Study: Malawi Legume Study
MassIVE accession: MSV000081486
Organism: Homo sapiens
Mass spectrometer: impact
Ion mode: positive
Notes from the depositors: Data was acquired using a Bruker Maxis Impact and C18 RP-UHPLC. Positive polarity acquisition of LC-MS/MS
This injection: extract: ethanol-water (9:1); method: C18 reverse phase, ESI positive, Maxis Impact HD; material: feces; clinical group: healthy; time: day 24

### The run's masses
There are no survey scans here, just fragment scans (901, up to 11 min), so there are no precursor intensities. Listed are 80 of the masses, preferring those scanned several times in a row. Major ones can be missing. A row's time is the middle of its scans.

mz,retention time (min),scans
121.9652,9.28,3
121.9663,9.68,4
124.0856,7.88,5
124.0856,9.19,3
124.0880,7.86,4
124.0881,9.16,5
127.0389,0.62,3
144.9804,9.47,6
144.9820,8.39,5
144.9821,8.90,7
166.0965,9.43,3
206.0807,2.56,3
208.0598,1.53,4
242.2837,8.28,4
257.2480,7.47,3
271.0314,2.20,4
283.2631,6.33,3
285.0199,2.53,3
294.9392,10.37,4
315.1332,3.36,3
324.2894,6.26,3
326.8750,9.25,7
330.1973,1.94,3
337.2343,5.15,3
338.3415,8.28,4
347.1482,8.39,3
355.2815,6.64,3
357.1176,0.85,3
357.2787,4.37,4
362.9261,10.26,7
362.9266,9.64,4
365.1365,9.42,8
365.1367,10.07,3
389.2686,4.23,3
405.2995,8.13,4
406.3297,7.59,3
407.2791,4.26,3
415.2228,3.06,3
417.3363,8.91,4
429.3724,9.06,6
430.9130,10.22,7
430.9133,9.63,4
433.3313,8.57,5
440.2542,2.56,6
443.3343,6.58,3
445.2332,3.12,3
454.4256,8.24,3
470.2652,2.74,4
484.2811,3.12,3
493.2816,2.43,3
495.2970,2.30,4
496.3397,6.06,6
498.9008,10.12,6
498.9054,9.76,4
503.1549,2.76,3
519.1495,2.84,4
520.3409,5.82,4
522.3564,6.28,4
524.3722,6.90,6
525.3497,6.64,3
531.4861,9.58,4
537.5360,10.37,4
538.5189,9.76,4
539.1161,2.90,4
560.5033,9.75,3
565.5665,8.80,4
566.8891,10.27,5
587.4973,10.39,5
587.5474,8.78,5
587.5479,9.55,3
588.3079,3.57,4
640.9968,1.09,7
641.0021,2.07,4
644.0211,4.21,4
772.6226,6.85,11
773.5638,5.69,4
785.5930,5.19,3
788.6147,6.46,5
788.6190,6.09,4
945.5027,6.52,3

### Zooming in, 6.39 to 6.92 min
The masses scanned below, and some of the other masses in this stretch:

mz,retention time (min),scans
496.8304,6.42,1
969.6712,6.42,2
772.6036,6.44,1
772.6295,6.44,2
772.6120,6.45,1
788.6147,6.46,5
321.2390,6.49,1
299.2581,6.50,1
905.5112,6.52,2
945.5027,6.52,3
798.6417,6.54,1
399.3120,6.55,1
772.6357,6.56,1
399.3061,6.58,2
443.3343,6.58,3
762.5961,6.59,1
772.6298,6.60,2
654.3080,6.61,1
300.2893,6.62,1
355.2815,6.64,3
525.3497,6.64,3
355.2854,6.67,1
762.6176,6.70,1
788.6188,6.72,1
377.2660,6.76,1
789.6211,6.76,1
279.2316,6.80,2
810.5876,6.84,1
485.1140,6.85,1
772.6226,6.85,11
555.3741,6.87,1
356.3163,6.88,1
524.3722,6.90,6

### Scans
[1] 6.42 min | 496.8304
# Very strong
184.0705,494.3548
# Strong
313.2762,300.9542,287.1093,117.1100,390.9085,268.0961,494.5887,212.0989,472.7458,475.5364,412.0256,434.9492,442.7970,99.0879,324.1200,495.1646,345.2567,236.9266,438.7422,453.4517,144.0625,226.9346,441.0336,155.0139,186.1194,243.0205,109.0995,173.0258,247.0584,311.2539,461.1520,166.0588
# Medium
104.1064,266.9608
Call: Precursor loses 3 H2O to 442.7970. Fragments with one fitting formula: 104.1064 C5H14NO+.

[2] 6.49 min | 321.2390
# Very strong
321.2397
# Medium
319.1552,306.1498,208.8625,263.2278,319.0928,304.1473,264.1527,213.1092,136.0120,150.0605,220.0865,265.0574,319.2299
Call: Ion formula probably C18H34NaO3+. This scan alone may not settle the call.

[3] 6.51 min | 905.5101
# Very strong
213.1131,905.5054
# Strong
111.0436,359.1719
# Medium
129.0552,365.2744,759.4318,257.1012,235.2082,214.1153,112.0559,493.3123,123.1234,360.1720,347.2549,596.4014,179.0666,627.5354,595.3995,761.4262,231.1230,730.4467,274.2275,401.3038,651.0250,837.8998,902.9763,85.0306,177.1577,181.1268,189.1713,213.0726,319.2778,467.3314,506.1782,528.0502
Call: Ion formula probably C45H77O18+.
Candidates for C45H76O18 [M+H]+, with the chance of each:
- CC(CCC1(O)OC2CC3C4CCC5CC(OC6OC(CO)C(O)C(OC7OC(C)C(O)C(O)C7O)C6O)CCC5(C)C4CCC3(C)C2C1C)COC1OC(CO)C(O)C(O)C1O (0.05)
- CC(CCC1(O)OC2CC3C4CCC5CC(OC6OC(CO)C(O)C(O)C6OC6OC(C)C(O)C(O)C6O)CCC5(C)C4CCC3(C)C2C1C)COC1OC(CO)C(O)C(O)C1O (0.04)
- CC(CO)CCC1(O)OC2CC3C4CCC5CC(OC6OC(CO)C(O)C(O)C6OC6OC(CO)C(O)C(O)C6OC6OC(C)C(O)C(O)C6O)CCC5(C)C4CCC3(C)C2C1C (0.04)
- CC(CCC1(O)OC2CC3C4CCC5CC(OC6OC(CO)C(O)(C7OC(C)C(O)C(O)C7O)C(O)C6O)CCC5(C)C4CCC3(C)C2C1C)COC1OC(CO)C(O)C(O)C1O (0.03)
- CC(CCC1OC2CC3C4CCC5CC(OC6OC(CO)C(O)C(O)C6OC6OC(CO)C(O)C(O)C6O)CCC5(C)C4CCC3(C)C2C1C)COC1C(CO)OC(O)C(O)C1O (0.03)
- not listed (0.81)
Peaks:
- m/z 905.5054 C45H77O18+ (precursor)
- m/z 761.4262 C38H65O15+
- m/z 627.5354 C41H71O4+
- m/z 467.3314 C34H43O+
- m/z 401.3038 C26H41O3+
- m/z 359.1719 C17H27O8+
- m/z 257.1012 C12H17O6+
- m/z 231.1230 C11H19O5+
- m/z 213.1131 C11H17O4+
- m/z 129.0552 C6H9O3+
- m/z 111.0436 C6H7O2+

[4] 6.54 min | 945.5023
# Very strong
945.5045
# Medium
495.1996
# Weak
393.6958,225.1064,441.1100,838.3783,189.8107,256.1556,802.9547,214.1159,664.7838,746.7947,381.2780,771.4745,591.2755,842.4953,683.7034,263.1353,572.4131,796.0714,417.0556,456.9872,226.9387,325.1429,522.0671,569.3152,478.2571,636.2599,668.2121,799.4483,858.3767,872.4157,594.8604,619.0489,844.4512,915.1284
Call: Ion formula probably C45H78NaO19+. Another ion of the same compound would help confirm this.

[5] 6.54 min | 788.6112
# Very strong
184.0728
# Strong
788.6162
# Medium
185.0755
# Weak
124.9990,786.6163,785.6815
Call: Likely formula C44H86NO8P ([M+H]+, ion C44H87NO8P+). This scan alone may not settle the call.
Peaks:
- m/z 788.6162 C44H87NO8P+ (precursor)
- m/z 184.0728 C5H15NO4P+

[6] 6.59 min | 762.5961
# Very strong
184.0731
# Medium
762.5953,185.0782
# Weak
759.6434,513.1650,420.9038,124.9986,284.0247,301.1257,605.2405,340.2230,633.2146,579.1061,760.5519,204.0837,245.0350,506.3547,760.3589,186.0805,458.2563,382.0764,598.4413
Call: Probably PC 34:0, C42H84NO8P, as [M+H]+.
Peaks:
- m/z 762.5953 C42H85NO8P+ (precursor)
- m/z 184.0731 C5H15NO4P+

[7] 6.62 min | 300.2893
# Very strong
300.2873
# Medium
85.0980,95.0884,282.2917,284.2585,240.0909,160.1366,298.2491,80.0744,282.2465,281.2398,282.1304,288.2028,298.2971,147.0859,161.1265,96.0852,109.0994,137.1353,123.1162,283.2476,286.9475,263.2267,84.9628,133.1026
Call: Ion formula probably C18H38NO2+.

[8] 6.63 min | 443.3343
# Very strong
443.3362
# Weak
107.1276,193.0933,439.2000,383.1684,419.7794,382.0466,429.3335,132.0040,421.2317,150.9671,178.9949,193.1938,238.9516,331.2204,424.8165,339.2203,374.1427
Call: Composition C23H48NaO6+; not identified further. Another ion of the same compound would help confirm this.

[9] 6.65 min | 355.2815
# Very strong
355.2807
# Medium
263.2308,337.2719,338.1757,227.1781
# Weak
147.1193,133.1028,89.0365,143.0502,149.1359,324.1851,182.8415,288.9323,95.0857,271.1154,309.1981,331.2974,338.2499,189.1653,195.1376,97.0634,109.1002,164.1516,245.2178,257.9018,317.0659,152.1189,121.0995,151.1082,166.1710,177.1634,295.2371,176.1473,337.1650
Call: Precursor loses H2O to 337.2719. Fragments with one fitting formula: 95.0857 C7H11+.

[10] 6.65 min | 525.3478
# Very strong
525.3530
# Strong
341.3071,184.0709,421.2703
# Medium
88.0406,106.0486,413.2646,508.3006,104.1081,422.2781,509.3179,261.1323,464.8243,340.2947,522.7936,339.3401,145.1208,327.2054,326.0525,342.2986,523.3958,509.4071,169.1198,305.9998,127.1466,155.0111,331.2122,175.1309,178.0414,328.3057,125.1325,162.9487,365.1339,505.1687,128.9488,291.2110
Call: Fragments with one fitting formula: 125.1325 C9H17+, 106.0486 C3H8NO3+, 104.1081 C5H14NO+, 88.0406 C3H6NO2+.

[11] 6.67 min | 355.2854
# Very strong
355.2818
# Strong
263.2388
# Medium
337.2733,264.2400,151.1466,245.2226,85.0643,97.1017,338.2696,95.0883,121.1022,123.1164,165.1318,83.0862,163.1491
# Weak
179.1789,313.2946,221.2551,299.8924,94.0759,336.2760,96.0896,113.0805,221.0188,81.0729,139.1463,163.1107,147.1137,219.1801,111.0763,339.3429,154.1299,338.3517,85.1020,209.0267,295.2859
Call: A weak lead: MG 18:2, C21H38O4, [M+H]+.

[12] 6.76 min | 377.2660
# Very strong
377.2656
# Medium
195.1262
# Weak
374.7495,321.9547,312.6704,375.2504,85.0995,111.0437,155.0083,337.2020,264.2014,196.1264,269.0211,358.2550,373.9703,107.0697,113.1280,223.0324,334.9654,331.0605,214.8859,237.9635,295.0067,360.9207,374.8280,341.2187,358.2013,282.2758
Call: Ion formula probably C21H38NaO4+. This scan alone may not settle the call.

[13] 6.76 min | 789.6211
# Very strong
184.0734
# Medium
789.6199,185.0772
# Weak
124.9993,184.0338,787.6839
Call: Probably PC 36:1, C44H86NO8P, as [M+H]+. What was isolated is the M+1 isotope of that ion.

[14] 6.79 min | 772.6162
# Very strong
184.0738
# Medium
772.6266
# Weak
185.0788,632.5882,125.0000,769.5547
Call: A weak lead: PC O-36:2, C44H86NO7P, [M+H]+.
Peaks:
- m/z 772.6266 C44H87NO7P+ (precursor)
- m/z 184.0738 C5H15NO4P+

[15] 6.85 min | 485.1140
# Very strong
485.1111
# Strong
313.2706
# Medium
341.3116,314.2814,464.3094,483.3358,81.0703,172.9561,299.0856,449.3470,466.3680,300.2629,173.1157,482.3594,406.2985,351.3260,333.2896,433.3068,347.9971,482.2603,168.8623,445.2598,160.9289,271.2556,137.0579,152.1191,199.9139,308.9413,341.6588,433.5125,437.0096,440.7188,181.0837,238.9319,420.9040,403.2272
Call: Ion formula probably C23H21F3N2NaO3S+. Another ion of the same compound would help confirm this. Some main peaks are unassigned, so the spectrum may be mixed.

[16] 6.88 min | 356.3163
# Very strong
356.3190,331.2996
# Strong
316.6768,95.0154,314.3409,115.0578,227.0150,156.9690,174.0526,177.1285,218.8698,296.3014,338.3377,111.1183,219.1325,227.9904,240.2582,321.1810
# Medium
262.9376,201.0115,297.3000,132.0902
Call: Ion formula probably C21H42NO3+. This scan alone may not settle the call.

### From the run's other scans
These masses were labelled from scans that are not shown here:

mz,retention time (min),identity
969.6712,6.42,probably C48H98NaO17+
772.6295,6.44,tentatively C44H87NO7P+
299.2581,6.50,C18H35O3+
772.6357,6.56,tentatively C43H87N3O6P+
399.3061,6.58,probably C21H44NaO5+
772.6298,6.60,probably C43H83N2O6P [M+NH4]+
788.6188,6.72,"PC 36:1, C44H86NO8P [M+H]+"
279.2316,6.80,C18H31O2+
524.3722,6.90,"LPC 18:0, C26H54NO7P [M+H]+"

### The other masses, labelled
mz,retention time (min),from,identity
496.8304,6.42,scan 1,unassigned
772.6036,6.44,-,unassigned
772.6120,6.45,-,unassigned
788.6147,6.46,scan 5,probably C44H86NO8P [M+H]+
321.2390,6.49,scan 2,tentatively C18H34NaO3+
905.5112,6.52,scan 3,tentatively C45H77O18+
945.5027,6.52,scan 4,tentatively C45H78NaO19+
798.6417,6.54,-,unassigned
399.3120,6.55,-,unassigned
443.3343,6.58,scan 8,probably C23H48NaO6+
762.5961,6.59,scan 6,"likely PC 34:0, C42H84NO8P [M+H]+"
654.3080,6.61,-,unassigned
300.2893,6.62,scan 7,tentatively C18H38NO2+
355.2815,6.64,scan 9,unassigned
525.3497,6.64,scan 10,unassigned
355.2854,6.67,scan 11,"tentatively MG 18:2, C21H38O4 [M+H]+"
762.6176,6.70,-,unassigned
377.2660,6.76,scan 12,tentatively C21H38NaO4+
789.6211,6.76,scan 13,perhaps an isotope peak of C44H87NO8P+
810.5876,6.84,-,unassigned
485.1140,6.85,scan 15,tentatively C23H21F3N2NaO3S+ (the spectrum may be mixed)
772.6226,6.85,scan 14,"tentatively PC O-36:2, C44H86NO7P [M+H]+"
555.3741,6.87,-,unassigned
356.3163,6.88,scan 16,tentatively C21H42NO3+